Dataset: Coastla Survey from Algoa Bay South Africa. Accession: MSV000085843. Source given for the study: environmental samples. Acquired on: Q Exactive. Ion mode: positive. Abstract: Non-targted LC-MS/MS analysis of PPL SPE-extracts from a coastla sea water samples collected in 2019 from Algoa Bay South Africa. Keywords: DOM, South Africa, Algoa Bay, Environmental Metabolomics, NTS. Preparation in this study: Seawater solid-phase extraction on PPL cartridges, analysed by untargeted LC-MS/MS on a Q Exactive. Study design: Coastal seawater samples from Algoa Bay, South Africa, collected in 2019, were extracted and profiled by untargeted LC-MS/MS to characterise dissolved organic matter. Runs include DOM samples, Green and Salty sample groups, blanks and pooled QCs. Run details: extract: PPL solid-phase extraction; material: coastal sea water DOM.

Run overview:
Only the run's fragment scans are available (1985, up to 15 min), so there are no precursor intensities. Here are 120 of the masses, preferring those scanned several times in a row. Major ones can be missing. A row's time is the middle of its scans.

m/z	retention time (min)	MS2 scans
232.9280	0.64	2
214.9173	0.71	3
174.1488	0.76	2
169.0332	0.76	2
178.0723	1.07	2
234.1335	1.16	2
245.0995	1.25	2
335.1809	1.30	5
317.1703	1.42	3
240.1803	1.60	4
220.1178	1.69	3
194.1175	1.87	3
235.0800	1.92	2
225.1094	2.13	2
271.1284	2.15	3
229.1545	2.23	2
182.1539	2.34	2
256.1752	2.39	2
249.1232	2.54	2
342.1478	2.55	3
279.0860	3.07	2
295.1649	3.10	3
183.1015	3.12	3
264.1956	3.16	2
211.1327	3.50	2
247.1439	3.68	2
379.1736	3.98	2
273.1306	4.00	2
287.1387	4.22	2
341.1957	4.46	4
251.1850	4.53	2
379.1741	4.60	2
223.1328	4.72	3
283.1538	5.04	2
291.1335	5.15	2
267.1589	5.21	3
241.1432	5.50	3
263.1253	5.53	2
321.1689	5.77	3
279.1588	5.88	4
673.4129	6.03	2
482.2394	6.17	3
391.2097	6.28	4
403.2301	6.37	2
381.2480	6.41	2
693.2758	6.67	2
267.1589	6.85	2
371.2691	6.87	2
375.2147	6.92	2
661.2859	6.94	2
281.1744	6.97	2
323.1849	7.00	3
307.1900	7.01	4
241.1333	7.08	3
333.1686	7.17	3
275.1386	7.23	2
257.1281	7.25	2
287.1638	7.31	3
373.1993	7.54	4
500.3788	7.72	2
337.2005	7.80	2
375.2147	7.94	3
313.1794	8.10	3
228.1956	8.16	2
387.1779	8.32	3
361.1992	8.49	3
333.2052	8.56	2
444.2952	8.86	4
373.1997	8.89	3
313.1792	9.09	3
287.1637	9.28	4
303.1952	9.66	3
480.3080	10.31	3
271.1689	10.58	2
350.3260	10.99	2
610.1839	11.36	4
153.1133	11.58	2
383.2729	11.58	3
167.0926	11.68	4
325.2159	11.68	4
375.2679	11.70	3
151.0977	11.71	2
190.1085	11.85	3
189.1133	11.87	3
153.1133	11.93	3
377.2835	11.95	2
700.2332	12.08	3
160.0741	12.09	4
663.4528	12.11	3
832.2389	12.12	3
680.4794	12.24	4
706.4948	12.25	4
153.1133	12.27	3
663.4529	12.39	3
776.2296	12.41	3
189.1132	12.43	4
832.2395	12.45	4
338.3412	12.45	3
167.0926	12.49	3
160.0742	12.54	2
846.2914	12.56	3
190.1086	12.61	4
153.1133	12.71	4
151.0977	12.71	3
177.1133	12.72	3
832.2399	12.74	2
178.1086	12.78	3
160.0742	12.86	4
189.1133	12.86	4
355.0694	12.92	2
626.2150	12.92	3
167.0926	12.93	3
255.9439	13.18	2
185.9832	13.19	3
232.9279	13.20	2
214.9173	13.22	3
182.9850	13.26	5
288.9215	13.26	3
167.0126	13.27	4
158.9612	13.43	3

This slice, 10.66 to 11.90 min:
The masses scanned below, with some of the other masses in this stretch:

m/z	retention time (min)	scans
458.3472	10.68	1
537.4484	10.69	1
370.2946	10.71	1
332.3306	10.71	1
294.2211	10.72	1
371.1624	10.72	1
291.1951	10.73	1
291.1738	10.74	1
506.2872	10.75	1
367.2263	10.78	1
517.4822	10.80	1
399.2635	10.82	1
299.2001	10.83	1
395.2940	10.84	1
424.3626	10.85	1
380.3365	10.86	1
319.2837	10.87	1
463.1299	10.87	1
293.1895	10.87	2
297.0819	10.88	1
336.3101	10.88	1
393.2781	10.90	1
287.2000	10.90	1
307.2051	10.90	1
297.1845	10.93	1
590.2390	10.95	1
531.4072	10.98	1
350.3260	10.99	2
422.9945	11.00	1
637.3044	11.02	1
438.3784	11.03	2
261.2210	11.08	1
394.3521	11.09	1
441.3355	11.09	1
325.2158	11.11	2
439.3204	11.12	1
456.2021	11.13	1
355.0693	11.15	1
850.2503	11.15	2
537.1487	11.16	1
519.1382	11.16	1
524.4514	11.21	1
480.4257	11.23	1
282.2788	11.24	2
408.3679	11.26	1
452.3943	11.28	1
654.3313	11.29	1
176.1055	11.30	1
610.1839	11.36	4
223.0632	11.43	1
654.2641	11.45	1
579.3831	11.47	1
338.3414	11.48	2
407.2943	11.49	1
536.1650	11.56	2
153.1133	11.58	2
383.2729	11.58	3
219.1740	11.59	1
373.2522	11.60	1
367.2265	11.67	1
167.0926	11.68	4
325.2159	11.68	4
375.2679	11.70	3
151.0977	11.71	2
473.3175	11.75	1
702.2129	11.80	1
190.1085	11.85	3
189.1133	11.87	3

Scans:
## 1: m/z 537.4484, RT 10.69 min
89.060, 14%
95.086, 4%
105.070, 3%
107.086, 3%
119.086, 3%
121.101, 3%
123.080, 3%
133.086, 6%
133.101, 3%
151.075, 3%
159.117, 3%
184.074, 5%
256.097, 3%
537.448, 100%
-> Low-mass fragments fit 159.117 C12H15+, 133.101 C10H13+, 133.086 C6H13O3+, 123.080 C8H11O+, 121.101 C9H13+, 119.086 C9H11+, 107.086 C8H11+, 105.070 C8H9+, 95.086 C7H11+, 89.060 C4H9O2+. Often a marker: 133.086 (polyethylene glycol unit), 89.060 (polyethylene glycol unit); isomers are possible.

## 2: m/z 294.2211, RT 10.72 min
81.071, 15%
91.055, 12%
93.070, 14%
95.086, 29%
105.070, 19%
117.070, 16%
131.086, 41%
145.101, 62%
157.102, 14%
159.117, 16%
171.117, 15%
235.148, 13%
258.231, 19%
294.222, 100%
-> Likely formula C21H27N ([M+H]+, ion C21H28N+).
Peak formulas, by exact mass: 81.071 = C6H9+ | 91.055 = C7H7+ | 93.070 = C7H9+ | 95.086 = C7H11+ | 105.070 = C8H9+ | 117.070 = C9H9+ | 131.086 = C10H11+ | 145.101 = C11H13+ | 157.102 = C12H13+ | 159.117 = C12H15+ | 171.117 = C13H15+ | 235.148 = C18H19+ (C3H9N lost) | 294.222 = C21H28N+ (precursor)

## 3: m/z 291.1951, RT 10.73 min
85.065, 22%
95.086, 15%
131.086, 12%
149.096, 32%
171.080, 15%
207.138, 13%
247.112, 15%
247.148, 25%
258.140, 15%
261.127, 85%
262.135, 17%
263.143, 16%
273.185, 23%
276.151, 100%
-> Composition C18H27O3+; not identified further.

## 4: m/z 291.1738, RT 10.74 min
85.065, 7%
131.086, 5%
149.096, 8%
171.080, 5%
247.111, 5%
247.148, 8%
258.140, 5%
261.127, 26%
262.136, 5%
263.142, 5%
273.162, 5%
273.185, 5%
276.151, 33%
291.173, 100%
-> Best ion formula, uncertain: C21H23O+.
Peak formulas, by exact mass: 85.065 = C5H9O+ | 131.086 = C10H11+ | 149.096 = C10H13O+ | 171.080 = C12H11O+ | 247.111 = C18H15O+ (C3H8 lost) | 247.148 = C19H19+ (C2H4O lost) | 258.140 = C20H18+• | 261.127 = C19H17O+ (C2H6 lost) | 262.136 = C19H18O+• | 276.151 = C20H20O+• | 291.173 = C21H23O+ (precursor)

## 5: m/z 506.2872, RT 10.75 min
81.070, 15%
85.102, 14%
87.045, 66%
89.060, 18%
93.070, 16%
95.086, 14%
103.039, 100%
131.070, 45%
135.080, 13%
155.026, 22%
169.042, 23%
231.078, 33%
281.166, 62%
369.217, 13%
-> Low-mass fragments fit 135.080 C9H11O+, 131.070 C6H11O3+, 103.039 C4H7O3+, 95.086 C7H11+, 93.070 C7H9+, 89.060 C4H9O2+, 87.045 C4H7O2+, 85.102 C6H13+, 81.070 C6H9+. Often a marker: 89.060 (polyethylene glycol unit); isomers are possible.

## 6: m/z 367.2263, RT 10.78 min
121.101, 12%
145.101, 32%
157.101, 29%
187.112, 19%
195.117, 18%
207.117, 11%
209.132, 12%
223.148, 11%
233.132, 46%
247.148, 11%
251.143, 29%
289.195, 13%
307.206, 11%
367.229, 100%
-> Composition C24H31O3+; not identified further.
Peak formulas, by exact mass: 121.101 = C9H13+ | 145.101 = C11H13+ | 157.101 = C12H13+ | 187.112 = C13H15O+ | 195.117 = C15H15+ | 207.117 = C16H15+ | 209.132 = C16H17+ | 223.148 = C17H19+ | 233.132 = C18H17+ | 247.148 = C19H19+ | 251.143 = C18H19O+ | 289.195 = C22H25+ (C2H6O3 lost) | 307.206 = C22H27O+ (C2H4O2 lost) | 367.229 = C24H31O3+ (precursor)

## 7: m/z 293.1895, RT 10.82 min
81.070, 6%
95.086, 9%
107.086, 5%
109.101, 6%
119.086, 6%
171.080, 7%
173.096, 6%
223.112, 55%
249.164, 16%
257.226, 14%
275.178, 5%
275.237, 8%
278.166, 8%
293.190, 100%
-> Best ion formula, uncertain: C21H25O+.
Peak formulas, by exact mass: 81.070 = C6H9+ | 95.086 = C7H11+ | 107.086 = C8H11+ | 109.101 = C8H13+ | 119.086 = C9H11+ | 171.080 = C12H11O+ | 173.096 = C12H13O+ | 223.112 = C16H15O+ (C5H10 lost) | 249.164 = C19H21+ (C2H4O lost) | 278.166 = C20H22O+• | 293.190 = C21H25O+ (precursor)

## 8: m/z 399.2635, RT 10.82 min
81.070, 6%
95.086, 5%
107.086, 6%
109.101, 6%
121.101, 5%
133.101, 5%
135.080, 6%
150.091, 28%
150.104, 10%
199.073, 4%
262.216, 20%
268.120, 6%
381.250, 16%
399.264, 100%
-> Best ion formula, uncertain: C24H35N2O3+.
Peak formulas, by exact mass: 81.070 = C6H9+ | 95.086 = C7H11+ | 107.086 = C8H11+ | 109.101 = C8H13+ | 121.101 = C9H13+ | 133.101 = C10H13+ | 135.080 = C9H11O+ | 150.091 = C9H12NO+ | 150.104 = C10H14O+• | 262.216 = C17H28NO+ | 399.264 = C24H35N2O3+ (precursor)

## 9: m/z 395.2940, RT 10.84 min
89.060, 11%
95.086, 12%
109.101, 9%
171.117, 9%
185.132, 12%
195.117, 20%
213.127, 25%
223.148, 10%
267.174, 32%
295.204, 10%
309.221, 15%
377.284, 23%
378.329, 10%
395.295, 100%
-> Tentatively Calcipotriol, C=C1C(=CC=C2CCCC3(C)C2CCC3C(C)C=CC(O)C2CC2)CC(O)CC1O (C27H40O3, [M+H-H2O]+).
Candidates for C27H40O3 [M+H-H2O]+, with the chance of each: Calcipotriol, C=C1C(=CC=C2CCCC3(C)C2CCC3C(C)C=CC(O)C2CC2)CC(O)CC1O, p=0.65 | CC(C=CC(O)C1CC1)C1CCC2C3=CC=C4CC(O)CC(O)C4(C)C3CCC21C, p=0.08 | CC(C=CC(O)C1CC1)C1CCC2C1(C)CCCC21C2CC3=C(CC(O)CC3O)C21, p=0.04 | none of these, p=0.23
Peak formulas, by exact mass: 95.086 = C7H11+ | 109.101 = C8H13+ | 171.117 = C13H15+ | 185.132 = C14H17+ | 195.117 = C15H15+ | 213.127 = C15H17O+ | 223.148 = C17H19+ | 267.174 = C19H23O+ | 377.284 = C27H37O+ (H2O lost) | 395.295 = C27H39O2+ (precursor)

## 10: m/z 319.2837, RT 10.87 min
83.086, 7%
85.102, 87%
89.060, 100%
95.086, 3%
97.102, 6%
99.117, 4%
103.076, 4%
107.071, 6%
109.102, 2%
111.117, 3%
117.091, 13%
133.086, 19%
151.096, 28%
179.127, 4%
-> Composition C18H39O4+; not identified further.
Peak formulas, by exact mass: 83.086 = C6H11+ | 85.102 = C6H13+ | 97.102 = C7H13+ | 99.117 = C7H15+ | 103.076 = C5H11O2+ | 107.071 = C4H11O3+ | 117.091 = C6H13O2+ | 151.096 = C6H15O4+ | 179.127 = C8H19O4+

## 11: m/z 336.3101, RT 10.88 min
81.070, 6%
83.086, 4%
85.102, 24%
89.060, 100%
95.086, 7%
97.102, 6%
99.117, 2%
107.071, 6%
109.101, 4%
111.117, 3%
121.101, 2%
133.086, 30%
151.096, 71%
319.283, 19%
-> [M+NH4]+ of C18H38O4; probably Triethylene Glycol Monododecyl Ether, CCCCCCCCCCCCOCCOCCOCCO or a near isomer.
Peak formulas, by exact mass: 81.070 = C6H9+ | 83.086 = C6H11+ | 85.102 = C6H13+ | 95.086 = C7H11+ | 97.102 = C7H13+ | 107.071 = C4H11O3+ | 109.101 = C8H13+ | 151.096 = C6H15O4+

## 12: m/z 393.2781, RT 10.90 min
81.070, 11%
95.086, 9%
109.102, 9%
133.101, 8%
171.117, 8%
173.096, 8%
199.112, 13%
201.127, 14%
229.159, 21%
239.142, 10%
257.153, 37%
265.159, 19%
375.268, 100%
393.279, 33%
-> Best ion formula, uncertain: C27H37O2+.
Peak formulas, by exact mass: 81.070 = C6H9+ | 95.086 = C7H11+ | 109.102 = C8H13+ | 133.101 = C10H13+ | 171.117 = C13H15+ | 173.096 = C12H13O+ | 199.112 = C14H15O+ | 201.127 = C14H17O+ | 229.159 = C16H21O+ | 257.153 = C17H21O2+ | 265.159 = C19H21O+ | 375.268 = C27H35O+ (H2O lost) | 393.279 = C27H37O2+ (precursor)

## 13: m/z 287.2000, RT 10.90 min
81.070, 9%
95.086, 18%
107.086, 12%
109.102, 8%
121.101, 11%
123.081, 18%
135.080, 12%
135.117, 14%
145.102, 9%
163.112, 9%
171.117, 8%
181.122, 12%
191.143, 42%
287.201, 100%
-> Composition C19H27O2+; not identified further.
Peak formulas, by exact mass: 81.070 = C6H9+ | 95.086 = C7H11+ | 107.086 = C8H11+ | 109.102 = C8H13+ | 121.101 = C9H13+ | 123.081 = C8H11O+ | 135.080 = C9H11O+ | 135.117 = C10H15+ | 145.102 = C11H13+ | 163.112 = C11H15O+ | 171.117 = C13H15+ | 181.122 = C11H17O2+ | 191.143 = C13H19O+ (C6H8O lost) | 287.201 = C19H27O2+ (precursor)

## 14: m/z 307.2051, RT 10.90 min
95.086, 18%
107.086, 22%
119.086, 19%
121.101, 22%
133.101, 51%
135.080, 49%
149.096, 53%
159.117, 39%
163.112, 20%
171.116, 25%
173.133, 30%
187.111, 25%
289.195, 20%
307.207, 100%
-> Best ion formula, uncertain: C22H27O+.
Peak formulas, by exact mass: 95.086 = C7H11+ | 107.086 = C8H11+ | 119.086 = C9H11+ | 121.101 = C9H13+ | 133.101 = C10H13+ | 135.080 = C9H11O+ | 149.096 = C10H13O+ | 159.117 = C12H15+ | 163.112 = C11H15O+ | 171.116 = C13H15+ | 173.133 = C13H17+ | 187.111 = C13H15O+ | 289.195 = C22H25+ (H2O lost) | 307.207 = C22H27O+ (precursor)

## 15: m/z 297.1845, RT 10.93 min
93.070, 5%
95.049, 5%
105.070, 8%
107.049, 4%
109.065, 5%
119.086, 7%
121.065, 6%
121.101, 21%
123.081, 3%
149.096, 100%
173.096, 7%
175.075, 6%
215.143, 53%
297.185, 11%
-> Composition C20H25O2+; not identified further.
Peak formulas, by exact mass: 93.070 = C7H9+ | 95.049 = C6H7O+ | 105.070 = C8H9+ | 107.049 = C7H7O+ | 109.065 = C7H9O+ | 119.086 = C9H11+ | 121.065 = C8H9O+ | 121.101 = C9H13+ | 149.096 = C10H13O+ | 173.096 = C12H13O+ | 175.075 = C11H11O2+ | 215.143 = C15H19O+ (C5H6O lost) | 297.185 = C20H25O2+ (precursor)

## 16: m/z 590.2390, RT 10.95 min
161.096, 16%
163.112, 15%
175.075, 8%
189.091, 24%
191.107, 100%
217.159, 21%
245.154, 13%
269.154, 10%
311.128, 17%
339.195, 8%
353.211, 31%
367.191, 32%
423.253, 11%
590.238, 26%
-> Low-mass fragments fit 163.112 C11H15O+. Formula candidates: C33H36NO9+, score 0.45.

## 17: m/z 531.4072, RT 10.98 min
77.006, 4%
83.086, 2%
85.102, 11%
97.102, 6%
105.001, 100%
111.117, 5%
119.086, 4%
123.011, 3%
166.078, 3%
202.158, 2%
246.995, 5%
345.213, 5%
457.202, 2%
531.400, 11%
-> Likely formula C30H58O5S ([M+H]+, ion C30H59O5S+).
Peak formulas, by exact mass: 77.006 = C2H5OS+ | 85.102 = C6H13+ | 97.102 = C7H13+ | 105.001 = C3H5O2S+ | 111.117 = C8H15+ | 119.086 = C9H11+

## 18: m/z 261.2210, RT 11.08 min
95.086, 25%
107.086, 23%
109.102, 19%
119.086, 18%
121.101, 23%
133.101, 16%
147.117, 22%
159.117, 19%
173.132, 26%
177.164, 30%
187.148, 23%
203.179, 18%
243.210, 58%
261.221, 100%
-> Composition C18H29O+; not identified further.
Peak formulas, by exact mass: 95.086 = C7H11+ | 107.086 = C8H11+ | 109.102 = C8H13+ | 119.086 = C9H11+ | 121.101 = C9H13+ | 133.101 = C10H13+ | 147.117 = C11H15+ | 159.117 = C12H15+ | 173.132 = C13H17+ (C5H12O lost) | 177.164 = C13H21+ (C5H8O lost) | 187.148 = C14H19+ (C4H10O lost) | 243.210 = C18H27+ (H2O lost) | 261.221 = C18H29O+ (precursor)

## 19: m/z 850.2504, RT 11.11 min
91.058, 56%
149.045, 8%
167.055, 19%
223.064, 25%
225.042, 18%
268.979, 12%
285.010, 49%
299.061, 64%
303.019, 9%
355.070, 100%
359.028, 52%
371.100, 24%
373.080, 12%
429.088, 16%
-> Likely siloxane background ion.

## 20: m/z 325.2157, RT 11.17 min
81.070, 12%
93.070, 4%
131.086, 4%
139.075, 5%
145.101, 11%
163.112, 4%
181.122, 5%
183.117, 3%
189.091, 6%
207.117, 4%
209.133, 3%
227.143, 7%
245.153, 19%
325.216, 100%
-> Composition C22H29O2+; not identified further.
Peak formulas, by exact mass: 81.070 = C6H9+ | 93.070 = C7H9+ | 131.086 = C10H11+ | 139.075 = C8H11O2+ | 145.101 = C11H13+ | 163.112 = C11H15O+ | 181.122 = C11H17O2+ | 183.117 = C14H15+ | 189.091 = C12H13O2+ | 207.117 = C16H15+ | 209.133 = C16H17+ | 227.143 = C16H19O+ (C6H10O lost) | 245.153 = C16H21O2+ (C6H8 lost) | 325.216 = C22H29O2+ (precursor)

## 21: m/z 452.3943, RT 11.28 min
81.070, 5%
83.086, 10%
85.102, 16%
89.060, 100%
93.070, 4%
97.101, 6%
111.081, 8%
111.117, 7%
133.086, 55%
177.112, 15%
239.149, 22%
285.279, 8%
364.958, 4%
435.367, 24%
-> Likely formula C24H50O6 ([M+NH4]+, ion C24H54NO6+). Likely class: Organooxygen compounds.
Candidates for C24H50O6 [M+NH4]+, with the chance of each: CCCCCCCCCCCCCCOCCOCCOCCOCCOCCO, p=0.54 | none of these, p=0.46
Peak formulas, by exact mass: 81.070 = C6H9+ | 83.086 = C6H11+ | 85.102 = C6H13+ | 97.101 = C7H13+ | 111.081 = C7H11O+ | 111.117 = C8H15+ | 239.149 = C10H23O6+ | 435.367 = C24H51O6+ (NH3 lost)

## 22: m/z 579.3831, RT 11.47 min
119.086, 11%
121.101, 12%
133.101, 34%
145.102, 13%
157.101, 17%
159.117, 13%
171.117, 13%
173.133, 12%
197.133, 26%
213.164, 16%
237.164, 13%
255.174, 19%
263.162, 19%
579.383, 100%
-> Best ion formula, uncertain: C40H51O3+.
Candidates, with the chance of each: Astaxanthin, CC(C=CC=C(C)C=CC1=C(C)C(=O)C(O)CC1(C)C)=CC=CC=C(C)C=CC=C(C)C=CC1=C(C)C(=O)C(O)CC1(C)C as [M+H-H2O]+, p=0.21 | C=C(C)C1CC(=O)C(C)=C1C=CC(C)=CC=CC(C)=CC=CC=C(C)C=CC=C(C)C=CC1=C(C)C(=O)C(O)CC1(C)C as [M+H]+, p=0.03 | none of these, p=0.76
Peak formulas, by exact mass: 119.086 = C9H11+ | 121.101 = C9H13+ | 133.101 = C10H13+ | 145.102 = C11H13+ | 157.101 = C12H13+ | 159.117 = C12H15+ | 171.117 = C13H15+ | 173.133 = C13H17+ | 197.133 = C15H17+ | 213.164 = C16H21+ | 237.164 = C18H21+ | 255.174 = C18H23O+ | 579.383 = C40H51O3+ (precursor)

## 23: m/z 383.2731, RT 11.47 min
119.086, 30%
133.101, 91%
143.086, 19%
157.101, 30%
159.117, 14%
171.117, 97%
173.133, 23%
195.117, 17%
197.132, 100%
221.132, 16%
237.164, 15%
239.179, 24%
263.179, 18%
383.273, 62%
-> Formula candidates: C29H35+, score 0.80. Under C29H35+: fragments: 263.179 C20H23+, 239.179 C18H23+, 237.164 C18H21+, 221.132 C17H17+, 197.132 C15H17+, 195.117 C15H15+, 173.133 C13H17+, 171.117 C13H15+, 159.117 C12H15+, 157.101 C12H13+, 143.086 C11H11+, 133.101 C10H13+, 119.086 C9H11+.

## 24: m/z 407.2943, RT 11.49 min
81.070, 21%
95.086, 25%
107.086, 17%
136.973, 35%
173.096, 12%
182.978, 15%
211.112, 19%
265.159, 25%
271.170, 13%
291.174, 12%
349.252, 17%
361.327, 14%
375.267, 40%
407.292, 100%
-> Low-mass fragments fit 107.086 C8H11+, 95.086 C7H11+, 81.070 C6H9+.

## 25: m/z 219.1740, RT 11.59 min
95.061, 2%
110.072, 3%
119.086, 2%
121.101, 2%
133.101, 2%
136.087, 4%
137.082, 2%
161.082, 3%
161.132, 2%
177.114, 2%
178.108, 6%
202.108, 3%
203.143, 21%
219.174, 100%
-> Composition C15H23O+; not identified further.
Peak formulas, by exact mass: 119.086 = C9H11+ | 121.101 = C9H13+ (C6H10O lost) | 133.101 = C10H13+ (C5H10O lost) | 161.132 = C12H17+ (C3H6O lost) | 203.143 = C14H19O+ (CH4 lost) | 219.174 = C15H23O+ (precursor)

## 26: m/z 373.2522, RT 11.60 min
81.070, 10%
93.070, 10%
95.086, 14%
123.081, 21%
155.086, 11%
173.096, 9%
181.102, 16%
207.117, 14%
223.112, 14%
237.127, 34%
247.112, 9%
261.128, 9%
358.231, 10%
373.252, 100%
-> Formula candidates: C27H33O+, score 0.89. Under C27H33O+: fragments: 261.128 C19H17O+, 247.112 C18H15O+, 237.127 C17H17O+, 223.112 C16H15O+, 207.117 C16H15+, 181.102 C14H13+, 173.096 C12H13O+, 155.086 C12H11+, 123.081 C8H11O+, 95.086 C7H11+, 93.070 C7H9+, 81.070 C6H9+.

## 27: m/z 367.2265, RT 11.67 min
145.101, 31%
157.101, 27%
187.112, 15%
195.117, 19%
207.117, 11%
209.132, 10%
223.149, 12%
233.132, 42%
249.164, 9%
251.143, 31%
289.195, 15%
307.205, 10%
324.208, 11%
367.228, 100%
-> Composition C24H31O3+; not identified further.
Peak formulas, by exact mass: 145.101 = C11H13+ | 157.101 = C12H13+ | 187.112 = C13H15O+ | 195.117 = C15H15+ | 207.117 = C16H15+ | 209.132 = C16H17+ | 223.149 = C17H19+ | 233.132 = C18H17+ | 249.164 = C19H21+ | 251.143 = C18H19O+ | 289.195 = C22H25+ (C2H6O3 lost) | 307.205 = C22H27O+ (C2H4O2 lost) | 324.208 = C22H28O2+• | 367.228 = C24H31O3+ (precursor)

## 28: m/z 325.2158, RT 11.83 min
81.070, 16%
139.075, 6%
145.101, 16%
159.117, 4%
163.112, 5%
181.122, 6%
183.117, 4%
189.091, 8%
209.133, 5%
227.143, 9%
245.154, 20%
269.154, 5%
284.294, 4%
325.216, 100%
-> Composition C22H29O2+; not identified further.
Peak formulas, by exact mass: 81.070 = C6H9+ | 139.075 = C8H11O2+ | 145.101 = C11H13+ | 159.117 = C12H15+ | 163.112 = C11H15O+ | 181.122 = C11H17O2+ | 183.117 = C14H15+ | 189.091 = C12H13O2+ | 209.133 = C16H17+ | 227.143 = C16H19O+ (C6H10O lost) | 245.154 = C16H21O2+ (C6H8 lost) | 269.154 = C18H21O2+ (C4H8 lost) | 325.216 = C22H29O2+ (precursor)

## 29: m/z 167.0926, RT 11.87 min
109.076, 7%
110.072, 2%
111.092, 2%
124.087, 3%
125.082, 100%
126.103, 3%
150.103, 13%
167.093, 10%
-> Likely formula C7H10N4O ([M+H]+, ion C7H11N4O+).
Candidates for C7H10N4O [M+H]+, with the chance of each: CC(=O)Nc1nc(C)nc(C)n1 (in silico), p=0.06 | CC(=O)Nc1nnc(C)c(C)n1 (in silico), p=0.05 | N-[6-(methylamino)pyrimidin-4-yl]acetamide, CNc1cc(NC(C)=O)ncn1, p=0.04 | none of these, p=0.85
Peak formulas, by exact mass: 109.076 = C6H9N2+ (CH2N2O lost) | 125.082 = C5H9N4+ (C2H2O lost) | 167.093 = C7H11N4O+ (precursor)

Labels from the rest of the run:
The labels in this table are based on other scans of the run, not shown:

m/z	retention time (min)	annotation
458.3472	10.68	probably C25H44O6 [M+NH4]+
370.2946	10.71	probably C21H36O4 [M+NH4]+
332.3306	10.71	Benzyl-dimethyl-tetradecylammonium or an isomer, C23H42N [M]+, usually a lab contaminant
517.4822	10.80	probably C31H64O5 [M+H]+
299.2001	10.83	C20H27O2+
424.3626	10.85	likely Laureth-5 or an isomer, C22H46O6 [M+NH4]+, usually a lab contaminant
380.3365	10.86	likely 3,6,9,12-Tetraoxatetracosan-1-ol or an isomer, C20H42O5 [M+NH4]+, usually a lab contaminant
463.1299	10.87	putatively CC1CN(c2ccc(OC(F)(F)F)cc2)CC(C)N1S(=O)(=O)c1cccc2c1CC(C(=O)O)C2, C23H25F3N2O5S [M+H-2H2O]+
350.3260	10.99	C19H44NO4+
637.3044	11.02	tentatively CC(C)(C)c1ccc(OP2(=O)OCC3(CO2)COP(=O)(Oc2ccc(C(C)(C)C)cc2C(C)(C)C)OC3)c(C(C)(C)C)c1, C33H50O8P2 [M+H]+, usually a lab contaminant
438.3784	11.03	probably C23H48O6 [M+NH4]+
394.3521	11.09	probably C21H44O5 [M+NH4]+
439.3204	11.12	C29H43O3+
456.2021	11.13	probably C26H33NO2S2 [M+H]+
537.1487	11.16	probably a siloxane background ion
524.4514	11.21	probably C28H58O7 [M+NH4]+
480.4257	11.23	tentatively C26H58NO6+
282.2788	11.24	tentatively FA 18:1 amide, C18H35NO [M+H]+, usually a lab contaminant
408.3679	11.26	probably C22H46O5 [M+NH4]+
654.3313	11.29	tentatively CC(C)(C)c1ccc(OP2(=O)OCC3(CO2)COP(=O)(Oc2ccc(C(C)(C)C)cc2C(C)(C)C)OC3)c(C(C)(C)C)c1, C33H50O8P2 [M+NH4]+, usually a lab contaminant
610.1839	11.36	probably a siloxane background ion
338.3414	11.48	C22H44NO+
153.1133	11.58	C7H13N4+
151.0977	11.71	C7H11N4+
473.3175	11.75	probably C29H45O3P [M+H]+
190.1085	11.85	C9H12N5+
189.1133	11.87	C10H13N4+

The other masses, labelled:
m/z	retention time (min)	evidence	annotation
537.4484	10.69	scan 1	unlabelled
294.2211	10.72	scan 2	probably C21H27N [M+H]+
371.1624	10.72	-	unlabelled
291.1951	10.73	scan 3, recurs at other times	probably C18H27O3+ (perhaps background, or a peak's tail)
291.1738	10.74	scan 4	tentatively C21H23O+
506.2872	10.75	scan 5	unlabelled
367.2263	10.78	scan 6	C24H31O3+
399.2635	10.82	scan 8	tentatively C24H35N2O3+
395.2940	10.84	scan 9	tentatively Calcipotriol, C27H40O3 [M+H-H2O]+
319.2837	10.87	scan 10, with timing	probably [M+H]+ of the molecule that gives 336.3101 (likely Triethylene Glycol Monododecyl Ether or an isomer), usually a lab contaminant
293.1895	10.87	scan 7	tentatively C21H25O+
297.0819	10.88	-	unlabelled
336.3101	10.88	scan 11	likely Triethylene Glycol Monododecyl Ether or an isomer, C18H38O4 [M+NH4]+, usually a lab contaminant
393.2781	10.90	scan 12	tentatively C27H37O2+
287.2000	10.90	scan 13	C19H27O2+
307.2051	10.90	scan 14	tentatively C22H27O+
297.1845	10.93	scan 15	C20H25O2+
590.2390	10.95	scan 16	unlabelled
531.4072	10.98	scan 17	probably C30H58O5S [M+H]+
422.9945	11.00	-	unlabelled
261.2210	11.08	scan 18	C18H29O+
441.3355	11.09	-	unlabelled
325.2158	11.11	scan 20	C22H29O2+
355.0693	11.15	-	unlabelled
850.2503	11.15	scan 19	probably a siloxane background ion
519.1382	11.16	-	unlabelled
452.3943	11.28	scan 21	probably C24H50O6 [M+NH4]+
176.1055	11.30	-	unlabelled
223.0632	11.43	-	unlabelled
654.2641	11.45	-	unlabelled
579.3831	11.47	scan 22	tentatively C40H51O3+
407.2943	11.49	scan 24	unlabelled
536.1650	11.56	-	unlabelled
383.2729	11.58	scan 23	unlabelled
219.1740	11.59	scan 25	C15H23O+
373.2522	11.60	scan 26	unlabelled
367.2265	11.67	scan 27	C24H31O3+
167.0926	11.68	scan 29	probably C7H10N4O [M+H]+
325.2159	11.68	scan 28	C22H29O2+
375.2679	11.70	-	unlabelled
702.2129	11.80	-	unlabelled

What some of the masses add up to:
- At 10.88 min, 2 masses probably come from one molecule, likely Triethylene Glycol Monododecyl Ether or an isomer (C18H38O4), usually a lab contaminant: 336.3101 [M+NH4]+ and 319.2837 [M+H]+.